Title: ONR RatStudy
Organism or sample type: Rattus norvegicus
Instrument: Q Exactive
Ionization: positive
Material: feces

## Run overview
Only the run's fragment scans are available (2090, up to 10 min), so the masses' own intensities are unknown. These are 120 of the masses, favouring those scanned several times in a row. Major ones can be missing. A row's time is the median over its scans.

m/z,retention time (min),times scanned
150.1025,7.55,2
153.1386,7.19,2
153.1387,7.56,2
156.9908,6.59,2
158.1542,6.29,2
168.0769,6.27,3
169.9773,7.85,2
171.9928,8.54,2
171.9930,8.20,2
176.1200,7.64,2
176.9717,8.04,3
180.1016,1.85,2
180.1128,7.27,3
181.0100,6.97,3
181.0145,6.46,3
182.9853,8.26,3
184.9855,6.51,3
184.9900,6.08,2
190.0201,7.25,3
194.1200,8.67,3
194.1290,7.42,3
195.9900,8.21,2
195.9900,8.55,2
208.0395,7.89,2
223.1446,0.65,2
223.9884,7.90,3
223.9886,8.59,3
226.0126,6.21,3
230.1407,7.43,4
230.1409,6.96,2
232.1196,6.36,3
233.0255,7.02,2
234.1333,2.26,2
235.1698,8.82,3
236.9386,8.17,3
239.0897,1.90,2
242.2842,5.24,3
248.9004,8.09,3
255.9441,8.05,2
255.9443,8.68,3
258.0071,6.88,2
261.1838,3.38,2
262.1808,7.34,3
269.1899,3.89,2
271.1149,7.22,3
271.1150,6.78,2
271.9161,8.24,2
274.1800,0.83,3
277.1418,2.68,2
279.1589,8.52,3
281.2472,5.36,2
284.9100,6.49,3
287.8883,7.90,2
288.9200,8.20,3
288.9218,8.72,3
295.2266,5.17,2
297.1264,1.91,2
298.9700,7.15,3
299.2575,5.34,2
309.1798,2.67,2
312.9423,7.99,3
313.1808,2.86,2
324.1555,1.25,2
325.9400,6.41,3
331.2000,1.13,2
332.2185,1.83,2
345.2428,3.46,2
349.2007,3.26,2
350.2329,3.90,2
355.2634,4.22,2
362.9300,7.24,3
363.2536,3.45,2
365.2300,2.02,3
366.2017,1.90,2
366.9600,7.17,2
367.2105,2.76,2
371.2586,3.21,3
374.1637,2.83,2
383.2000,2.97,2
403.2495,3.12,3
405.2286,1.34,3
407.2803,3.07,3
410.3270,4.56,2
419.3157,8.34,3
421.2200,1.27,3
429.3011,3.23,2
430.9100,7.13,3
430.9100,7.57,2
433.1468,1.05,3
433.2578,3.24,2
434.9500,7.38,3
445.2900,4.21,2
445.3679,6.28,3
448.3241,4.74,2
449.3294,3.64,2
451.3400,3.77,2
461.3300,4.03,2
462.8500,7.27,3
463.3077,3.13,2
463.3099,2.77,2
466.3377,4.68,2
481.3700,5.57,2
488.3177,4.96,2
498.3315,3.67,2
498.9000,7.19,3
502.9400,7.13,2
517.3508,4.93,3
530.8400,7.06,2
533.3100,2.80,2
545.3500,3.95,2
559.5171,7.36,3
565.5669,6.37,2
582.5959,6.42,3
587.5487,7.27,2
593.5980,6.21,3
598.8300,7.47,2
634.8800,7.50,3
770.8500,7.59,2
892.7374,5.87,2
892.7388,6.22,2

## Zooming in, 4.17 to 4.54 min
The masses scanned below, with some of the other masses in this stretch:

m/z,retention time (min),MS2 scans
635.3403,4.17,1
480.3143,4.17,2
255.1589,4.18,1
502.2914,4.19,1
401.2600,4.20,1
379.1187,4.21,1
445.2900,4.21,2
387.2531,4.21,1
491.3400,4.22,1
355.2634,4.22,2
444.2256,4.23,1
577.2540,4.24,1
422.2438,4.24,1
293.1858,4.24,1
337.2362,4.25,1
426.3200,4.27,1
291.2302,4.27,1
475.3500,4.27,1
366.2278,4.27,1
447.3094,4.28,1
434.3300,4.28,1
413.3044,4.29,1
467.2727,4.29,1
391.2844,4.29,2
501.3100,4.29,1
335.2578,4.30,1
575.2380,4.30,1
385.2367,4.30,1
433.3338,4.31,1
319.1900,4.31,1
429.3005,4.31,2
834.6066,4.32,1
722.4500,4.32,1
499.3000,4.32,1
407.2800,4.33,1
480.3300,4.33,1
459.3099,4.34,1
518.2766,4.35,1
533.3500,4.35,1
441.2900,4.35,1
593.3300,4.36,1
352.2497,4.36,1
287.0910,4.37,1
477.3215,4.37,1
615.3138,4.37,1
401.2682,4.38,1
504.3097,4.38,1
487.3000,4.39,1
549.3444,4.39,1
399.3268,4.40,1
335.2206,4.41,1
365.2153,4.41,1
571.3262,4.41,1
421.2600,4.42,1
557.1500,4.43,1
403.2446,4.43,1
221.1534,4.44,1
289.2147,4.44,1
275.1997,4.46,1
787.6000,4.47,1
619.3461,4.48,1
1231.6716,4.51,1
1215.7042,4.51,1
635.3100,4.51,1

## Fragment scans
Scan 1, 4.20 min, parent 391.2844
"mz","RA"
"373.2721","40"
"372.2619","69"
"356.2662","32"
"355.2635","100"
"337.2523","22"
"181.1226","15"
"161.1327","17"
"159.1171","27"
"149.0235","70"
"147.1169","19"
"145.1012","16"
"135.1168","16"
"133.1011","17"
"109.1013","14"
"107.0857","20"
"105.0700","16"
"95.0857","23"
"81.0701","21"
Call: Neutral losses: 2 H2O to 355.2635, 3 H2O to 337.2523. Likely formula C24H38O4 ([M+H]+, ion C24H39O4+). This scan alone may not settle the call.

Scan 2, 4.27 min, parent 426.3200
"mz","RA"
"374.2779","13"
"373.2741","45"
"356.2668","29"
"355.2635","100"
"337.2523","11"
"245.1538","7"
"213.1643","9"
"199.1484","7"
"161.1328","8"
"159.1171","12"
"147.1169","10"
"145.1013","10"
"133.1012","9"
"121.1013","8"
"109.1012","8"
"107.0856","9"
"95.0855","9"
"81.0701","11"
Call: Neutral formula C24H40O5 ([M+NH4]+); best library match cholic acid, SMILES CC(CCC(=O)O)C1CCC2C3C(O)CC4CC(O)CCC4(C)C3CC(O)C12C.

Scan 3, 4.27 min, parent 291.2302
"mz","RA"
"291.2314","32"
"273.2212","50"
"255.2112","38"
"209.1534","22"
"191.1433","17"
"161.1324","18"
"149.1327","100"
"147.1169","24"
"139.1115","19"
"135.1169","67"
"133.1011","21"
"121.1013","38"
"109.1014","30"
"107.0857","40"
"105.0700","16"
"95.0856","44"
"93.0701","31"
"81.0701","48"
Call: Ion formula C19H31O2+; adduct and structure open.

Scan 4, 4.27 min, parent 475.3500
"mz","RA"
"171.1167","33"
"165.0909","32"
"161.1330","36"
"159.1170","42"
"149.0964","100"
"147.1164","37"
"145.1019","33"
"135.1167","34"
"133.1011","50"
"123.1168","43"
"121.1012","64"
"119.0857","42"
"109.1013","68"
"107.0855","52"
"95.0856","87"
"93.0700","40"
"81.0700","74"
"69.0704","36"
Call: Small ions: 133.1011 C10H13+, 109.1013 C8H13+, 107.0855 C8H11+, 95.0856 C7H11+, 81.0700 C6H9+. Candidate ion formulas, none certain: C23H47N4O6+, score 0.09; C28H47N2O4+, score 0.08. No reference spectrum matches.

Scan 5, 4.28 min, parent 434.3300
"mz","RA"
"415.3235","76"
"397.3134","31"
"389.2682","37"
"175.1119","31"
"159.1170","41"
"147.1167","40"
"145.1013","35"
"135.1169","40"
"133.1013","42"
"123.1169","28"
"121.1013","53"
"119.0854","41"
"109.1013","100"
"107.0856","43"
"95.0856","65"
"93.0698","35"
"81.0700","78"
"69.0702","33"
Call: Tentative composition C26H44NO4+. This ion alone may not settle the call.

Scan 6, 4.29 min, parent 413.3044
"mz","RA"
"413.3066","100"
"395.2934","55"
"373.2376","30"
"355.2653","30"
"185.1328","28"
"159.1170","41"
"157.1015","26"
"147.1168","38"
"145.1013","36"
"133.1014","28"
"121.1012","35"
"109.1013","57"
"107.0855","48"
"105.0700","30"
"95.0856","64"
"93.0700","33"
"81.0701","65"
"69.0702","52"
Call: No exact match. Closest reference: 9-acetyl-17-hydroxy-10,14-dimethyl-20-oxahexacyclo[11.9.0.0<2,10>.0<4,9>.0<14, 19>.0<19,21>]docosane, CC(=O)C12CCCCC1CC1C3CC4OC45CC(O)CCC5(C)C3CCC12C ([M+H-H2O]+ 369.2788), shifted by +44.0262 (+C2H4O). Ion formula C27H41O3+. Treat the relationship as a lead only.

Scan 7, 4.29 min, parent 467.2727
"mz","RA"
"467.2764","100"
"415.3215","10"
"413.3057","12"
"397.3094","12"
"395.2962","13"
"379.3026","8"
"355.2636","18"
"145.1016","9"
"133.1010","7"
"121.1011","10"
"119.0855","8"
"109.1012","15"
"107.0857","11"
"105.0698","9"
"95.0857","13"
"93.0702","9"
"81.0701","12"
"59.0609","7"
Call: Small ions: 109.1012 C8H13+, 107.0857 C8H11+, 105.0698 C8H9+, 95.0857 C7H11+, 81.0701 C6H9+. Candidate ion formulas, none certain: C28H39N2O2S+, score 0.10. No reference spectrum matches.

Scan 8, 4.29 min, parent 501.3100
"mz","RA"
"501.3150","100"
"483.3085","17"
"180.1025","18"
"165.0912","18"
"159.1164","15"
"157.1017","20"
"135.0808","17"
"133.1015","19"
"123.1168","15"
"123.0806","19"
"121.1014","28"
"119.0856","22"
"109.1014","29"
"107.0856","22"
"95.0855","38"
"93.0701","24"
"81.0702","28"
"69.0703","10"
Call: Tentative composition C28H44NaO6+. The selected precursor is its M+2 isotope peak.

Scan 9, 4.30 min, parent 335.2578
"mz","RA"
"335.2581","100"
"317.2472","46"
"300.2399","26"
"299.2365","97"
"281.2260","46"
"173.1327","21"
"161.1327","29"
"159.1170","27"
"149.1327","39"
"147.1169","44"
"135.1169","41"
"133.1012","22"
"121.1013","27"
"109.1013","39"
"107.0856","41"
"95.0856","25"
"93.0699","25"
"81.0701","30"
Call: Tentative: 11-Keto-pregnanediol (C21H34O3, [M+H]+), CC(O)C1CCC2C3CCC4CC(O)CCC4(C)C3C(=O)CC12C, or a close isomer.

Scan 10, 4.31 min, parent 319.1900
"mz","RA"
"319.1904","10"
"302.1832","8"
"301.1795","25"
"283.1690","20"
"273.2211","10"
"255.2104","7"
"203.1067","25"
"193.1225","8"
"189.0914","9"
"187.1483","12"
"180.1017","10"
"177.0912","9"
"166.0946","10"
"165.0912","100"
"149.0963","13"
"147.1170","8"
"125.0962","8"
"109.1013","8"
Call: Ion formula C19H27O4+; adduct and structure open.

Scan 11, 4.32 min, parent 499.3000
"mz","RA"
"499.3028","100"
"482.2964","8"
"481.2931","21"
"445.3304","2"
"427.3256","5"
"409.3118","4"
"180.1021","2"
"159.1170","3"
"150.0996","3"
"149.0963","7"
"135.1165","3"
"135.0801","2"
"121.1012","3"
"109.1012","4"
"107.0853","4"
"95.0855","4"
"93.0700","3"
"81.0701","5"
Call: Likely formula C28H44O6 ([M+Na]+, ion C28H44NaO6+).

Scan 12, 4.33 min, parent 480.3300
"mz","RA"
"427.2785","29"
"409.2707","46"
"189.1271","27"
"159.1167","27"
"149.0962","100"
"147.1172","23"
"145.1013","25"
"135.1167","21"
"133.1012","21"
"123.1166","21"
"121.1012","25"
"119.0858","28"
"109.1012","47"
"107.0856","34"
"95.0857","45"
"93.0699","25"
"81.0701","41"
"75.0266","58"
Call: Likely formula C27H42O6 ([M+NH4]+, ion C27H46NO6+). This scan alone may not settle the call.

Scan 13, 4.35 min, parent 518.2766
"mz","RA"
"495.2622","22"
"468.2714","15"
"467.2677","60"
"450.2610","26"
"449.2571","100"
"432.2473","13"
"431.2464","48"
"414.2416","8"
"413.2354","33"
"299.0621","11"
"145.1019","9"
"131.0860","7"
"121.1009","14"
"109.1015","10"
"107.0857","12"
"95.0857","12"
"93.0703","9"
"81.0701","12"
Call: Small ions: 109.1015 C8H13+, 107.0857 C8H11+, 95.0857 C7H11+, 93.0703 C7H9+, 81.0701 C6H9+. Candidate ion formulas, none certain: C28H40NO8+, score 0.19. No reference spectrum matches.

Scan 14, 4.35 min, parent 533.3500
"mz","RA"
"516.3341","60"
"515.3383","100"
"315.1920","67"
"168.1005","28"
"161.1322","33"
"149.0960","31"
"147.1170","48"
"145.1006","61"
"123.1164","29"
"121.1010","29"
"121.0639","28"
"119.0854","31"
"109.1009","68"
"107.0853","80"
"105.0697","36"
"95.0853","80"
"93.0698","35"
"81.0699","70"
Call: Neutral losses: H2O to 515.3383. Small ions: 147.1170 C11H15+, 109.1009 C8H13+, 107.0853 C8H11+, 95.0853 C7H11+, 81.0699 C6H9+. Formula: undetermined. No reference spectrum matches.

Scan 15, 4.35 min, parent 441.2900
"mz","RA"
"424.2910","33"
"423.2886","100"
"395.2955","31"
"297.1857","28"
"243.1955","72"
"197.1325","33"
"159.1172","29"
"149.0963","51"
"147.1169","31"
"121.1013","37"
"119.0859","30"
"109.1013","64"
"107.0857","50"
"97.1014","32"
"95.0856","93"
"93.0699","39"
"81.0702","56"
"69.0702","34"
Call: Small ions: 109.1013 C8H13+, 107.0857 C8H11+, 95.0856 C7H11+, 93.0699 C7H9+, 81.0702 C6H9+. Formula: undetermined. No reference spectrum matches.

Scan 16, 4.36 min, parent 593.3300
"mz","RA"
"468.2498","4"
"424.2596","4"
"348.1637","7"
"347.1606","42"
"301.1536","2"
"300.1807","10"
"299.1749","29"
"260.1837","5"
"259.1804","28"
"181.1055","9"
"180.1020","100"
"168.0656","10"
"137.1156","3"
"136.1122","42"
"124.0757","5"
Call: Tentatively Urobilinogen, CCC1=C(C)C(Cc2[nH]c(Cc3[nH]c(CC4NC(=O)C(C)=C4CC)c(C)c3CCC(=O)O)c(CCC(=O)O)c2C)NC1=O (C33H44N4O6, [M+H]+). Likely class: Tetrapyrroles and derivatives.
Chance of each structure for C33H44N4O6 [M+H]+:
  0.61 Urobilinogen, CCC1=C(C)C(Cc2[nH]c(Cc3[nH]c(CC4NC(=O)C(C)=C4CC)c(C)c3CCC(=O)O)c(CCC(=O)O)c2C)NC1=O
  0.08 CCC1=C(C)C(Cc2[nH]c(Cc3[nH]c(CC4NC(=O)C(CC)=C4C)c(C)c3CCC(=O)O)c(CCC(=O)O)c2C)NC1=O
  0.31 none of these

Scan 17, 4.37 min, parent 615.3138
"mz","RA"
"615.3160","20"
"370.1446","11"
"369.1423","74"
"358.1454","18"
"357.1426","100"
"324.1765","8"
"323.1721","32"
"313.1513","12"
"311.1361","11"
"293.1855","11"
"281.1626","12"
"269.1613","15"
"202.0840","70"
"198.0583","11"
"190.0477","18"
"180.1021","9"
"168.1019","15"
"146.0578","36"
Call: Comes out with scan 16, and together they fit one molecule, C33H44N4O6, as [M+H]+ there and [M+Na]+ here. That would make the ion C33H44N4NaO6+.
Chance of each structure for C33H44N4O6 [M+Na]+:
  0.23 C=CC1=C(C)C(Cc2[nH]c(CC3=C(CCC(=O)O)C(C)C(=CC4NC(=O)C(C)C4CC)N3)c(CCC(=O)O)c2C)NC1=O
  0.77 none of these

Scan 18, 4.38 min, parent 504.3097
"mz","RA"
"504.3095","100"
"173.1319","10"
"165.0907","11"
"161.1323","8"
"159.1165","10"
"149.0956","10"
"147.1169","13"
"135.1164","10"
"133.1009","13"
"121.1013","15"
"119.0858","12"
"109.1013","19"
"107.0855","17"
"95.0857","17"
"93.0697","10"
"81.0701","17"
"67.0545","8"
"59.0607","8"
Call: Small ions: 133.1009 C10H13+, 109.1013 C8H13+, 107.0855 C8H11+, 95.0857 C7H11+, 81.0701 C6H9+. Candidate ion formulas, none certain: C32H42NO4+, score 0.25. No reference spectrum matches.

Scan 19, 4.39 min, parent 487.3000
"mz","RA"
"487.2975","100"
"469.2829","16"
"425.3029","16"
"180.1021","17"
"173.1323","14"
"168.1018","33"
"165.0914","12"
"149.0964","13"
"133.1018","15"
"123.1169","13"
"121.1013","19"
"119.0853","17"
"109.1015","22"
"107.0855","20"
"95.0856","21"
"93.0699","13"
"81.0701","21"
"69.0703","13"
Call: Small ions: 119.0853 C9H11+, 109.1015 C8H13+, 107.0855 C8H11+, 95.0856 C7H11+, 81.0701 C6H9+. Formula: undetermined. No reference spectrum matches.

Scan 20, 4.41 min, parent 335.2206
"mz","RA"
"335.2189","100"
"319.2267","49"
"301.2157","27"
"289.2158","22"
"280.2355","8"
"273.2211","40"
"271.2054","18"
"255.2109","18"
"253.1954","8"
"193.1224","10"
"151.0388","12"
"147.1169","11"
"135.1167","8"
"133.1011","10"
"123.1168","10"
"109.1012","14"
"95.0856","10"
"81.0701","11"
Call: Neutral losses: CH2O2 to 289.2158, CH2O2 + H2O to 271.2054. Tentative composition C18H32NaO4+.

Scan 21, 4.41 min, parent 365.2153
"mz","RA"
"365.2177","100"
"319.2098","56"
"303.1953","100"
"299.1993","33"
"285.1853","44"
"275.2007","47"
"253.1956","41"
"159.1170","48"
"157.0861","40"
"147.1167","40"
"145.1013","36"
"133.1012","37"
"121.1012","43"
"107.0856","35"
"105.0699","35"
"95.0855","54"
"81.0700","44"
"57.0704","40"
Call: Neutral losses: CH2O2 to 319.2098. Small ions: 159.1170 C12H15+, 147.1167 C11H15+, 95.0855 C7H11+, 81.0700 C6H9+, 57.0704 C4H9+. Candidate ion formulas, none certain: C21H33O3S+, score 0.82. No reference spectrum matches.

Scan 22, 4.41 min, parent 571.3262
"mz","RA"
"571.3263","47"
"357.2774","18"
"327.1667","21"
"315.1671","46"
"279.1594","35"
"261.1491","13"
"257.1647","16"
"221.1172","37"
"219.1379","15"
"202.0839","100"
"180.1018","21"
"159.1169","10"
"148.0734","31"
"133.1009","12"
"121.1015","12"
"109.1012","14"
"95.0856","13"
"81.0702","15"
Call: Small ions: 159.1169 C12H15+, 133.1009 C10H13+, 109.1012 C8H13+, 95.0856 C7H11+, 81.0702 C6H9+. Formula: undetermined. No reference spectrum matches.

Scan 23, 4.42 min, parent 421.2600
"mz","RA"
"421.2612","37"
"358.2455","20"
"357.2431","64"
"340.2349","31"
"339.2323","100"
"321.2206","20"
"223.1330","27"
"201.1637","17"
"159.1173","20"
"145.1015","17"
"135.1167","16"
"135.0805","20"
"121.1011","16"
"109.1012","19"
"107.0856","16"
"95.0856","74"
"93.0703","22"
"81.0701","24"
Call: Neutral losses: CH2O2 + H2O to 357.2431. Likely formula C24H36O6 ([M+H]+, ion C24H37O6+).

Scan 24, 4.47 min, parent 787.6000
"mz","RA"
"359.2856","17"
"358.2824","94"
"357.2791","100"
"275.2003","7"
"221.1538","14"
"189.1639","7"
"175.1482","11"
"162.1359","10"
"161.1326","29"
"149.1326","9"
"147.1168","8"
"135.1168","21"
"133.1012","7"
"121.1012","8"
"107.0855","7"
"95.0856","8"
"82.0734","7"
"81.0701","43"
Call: Tentative composition C48H81O8+. The selected precursor is its M+2 isotope peak.

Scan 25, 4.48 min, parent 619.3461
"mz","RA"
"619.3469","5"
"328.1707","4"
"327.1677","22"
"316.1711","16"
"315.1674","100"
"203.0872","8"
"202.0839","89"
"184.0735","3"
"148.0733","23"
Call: Likely Stercobilinogen, CCC1C(=O)NC(Cc2[nH]c(Cc3[nH]c(CC4NC(=O)C(C)C4CC)c(C)c3CCC(=O)O)c(CCC(=O)O)c2C)C1C (C33H48N4O6, [M+Na]+).
Chance of each structure for C33H48N4O6 [M+Na]+:
  0.77 Stercobilinogen, CCC1C(=O)NC(Cc2[nH]c(Cc3[nH]c(CC4NC(=O)C(C)C4CC)c(C)c3CCC(=O)O)c(CCC(=O)O)c2C)C1C
  0.23 none of these

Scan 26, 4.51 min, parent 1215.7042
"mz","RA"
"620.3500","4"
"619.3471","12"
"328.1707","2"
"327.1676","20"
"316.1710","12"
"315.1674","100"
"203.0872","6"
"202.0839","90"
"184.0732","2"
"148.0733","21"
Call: Elutes with scan 25, and together they fit one molecule, C33H48N4O6, as [M+Na]+ there and [2M+Na]+ here. The ion is then C66H96N8NaO12+.

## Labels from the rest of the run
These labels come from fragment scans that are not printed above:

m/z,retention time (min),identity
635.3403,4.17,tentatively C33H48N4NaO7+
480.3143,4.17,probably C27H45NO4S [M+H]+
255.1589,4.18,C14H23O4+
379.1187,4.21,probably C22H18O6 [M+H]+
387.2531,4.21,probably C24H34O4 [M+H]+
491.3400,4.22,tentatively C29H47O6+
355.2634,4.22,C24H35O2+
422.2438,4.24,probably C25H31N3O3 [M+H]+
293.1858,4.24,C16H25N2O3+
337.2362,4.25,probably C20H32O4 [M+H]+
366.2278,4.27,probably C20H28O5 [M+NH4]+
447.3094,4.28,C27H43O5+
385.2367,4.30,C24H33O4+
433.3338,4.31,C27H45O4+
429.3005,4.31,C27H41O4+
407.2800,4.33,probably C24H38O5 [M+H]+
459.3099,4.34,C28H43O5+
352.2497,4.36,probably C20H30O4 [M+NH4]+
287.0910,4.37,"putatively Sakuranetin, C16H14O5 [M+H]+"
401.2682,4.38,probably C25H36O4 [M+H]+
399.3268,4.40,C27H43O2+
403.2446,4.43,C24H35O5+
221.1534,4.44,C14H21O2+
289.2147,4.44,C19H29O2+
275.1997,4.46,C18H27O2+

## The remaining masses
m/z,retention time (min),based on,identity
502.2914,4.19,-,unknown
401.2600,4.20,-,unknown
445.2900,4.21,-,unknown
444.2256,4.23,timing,probably [M+Na]+ of the molecule that gives 422.2438 (C25H31N3O3)
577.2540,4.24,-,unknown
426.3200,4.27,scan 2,"putatively cholic acid, C24H40O5 [M+NH4]+"
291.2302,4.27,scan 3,C19H31O2+
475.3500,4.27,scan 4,unknown
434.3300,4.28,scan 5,tentatively C26H44NO4+
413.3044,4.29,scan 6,C27H41O3+
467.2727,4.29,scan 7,unknown
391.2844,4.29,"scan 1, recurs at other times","probably C24H38O4 [M+H]+ (perhaps background, or a peak's tail)"
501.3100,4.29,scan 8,perhaps an isotope peak of C28H44NaO6+
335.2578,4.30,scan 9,"tentatively 11-Keto-pregnanediol or an isomer, C21H34O3 [M+H]+"
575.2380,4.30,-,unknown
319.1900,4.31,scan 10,C19H27O4+
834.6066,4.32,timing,probably [2M+NH4]+ of the molecule that gives 426.3200 (putatively cholic acid)
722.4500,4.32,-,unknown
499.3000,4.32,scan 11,probably C28H44O6 [M+Na]+
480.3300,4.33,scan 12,probably C27H42O6 [M+NH4]+
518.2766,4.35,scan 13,unknown
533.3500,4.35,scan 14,unknown
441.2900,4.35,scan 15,unknown
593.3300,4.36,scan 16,"tentatively Urobilinogen, C33H44N4O6 [M+H]+"
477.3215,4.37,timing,probably [M+H]+ of the molecule that gives 499.3000 (C28H44O6)
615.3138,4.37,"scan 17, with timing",probably [M+Na]+ of the molecule that gives 593.3300 (tentatively Urobilinogen)
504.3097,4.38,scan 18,unknown
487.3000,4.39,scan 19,unknown
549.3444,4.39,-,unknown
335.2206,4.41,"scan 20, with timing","tentatively C18H32NaO4+, though it may just be [M+H]+ of the molecule that gives 352.2497 (C20H30O4)"
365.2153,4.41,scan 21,unknown
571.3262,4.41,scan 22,unknown
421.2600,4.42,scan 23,probably C24H36O6 [M+H]+
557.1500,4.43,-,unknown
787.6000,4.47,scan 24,perhaps an isotope peak of C48H81O8+
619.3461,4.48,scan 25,"likely Stercobilinogen, C33H48N4O6 [M+Na]+"
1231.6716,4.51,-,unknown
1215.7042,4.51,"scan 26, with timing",probably [2M+Na]+ of the molecule that gives 619.3461 (likely Stercobilinogen)
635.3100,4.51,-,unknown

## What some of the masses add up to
- At 4.24 min, 2 masses probably come from one molecule, C25H31N3O3: 422.2438 [M+H]+ and 444.2256 [M+Na]+.
- At 4.27 min, 2 masses probably come from one molecule, putatively cholic acid (C24H40O5): 426.3200 [M+NH4]+ and 834.6066 [2M+NH4]+.
- At 4.32 min, 2 masses probably come from one molecule, C28H44O6: 499.3000 [M+Na]+ and 477.3215 [M+H]+.
- At 4.36 min, 2 masses probably come from one molecule, tentatively Urobilinogen (C33H44N4O6): 593.3300 [M+H]+ and 615.3138 [M+Na]+.
- At 4.48 min, 2 masses probably come from one molecule, likely Stercobilinogen (C33H48N4O6): 619.3461 [M+Na]+ and 1215.7042 [2M+Na]+.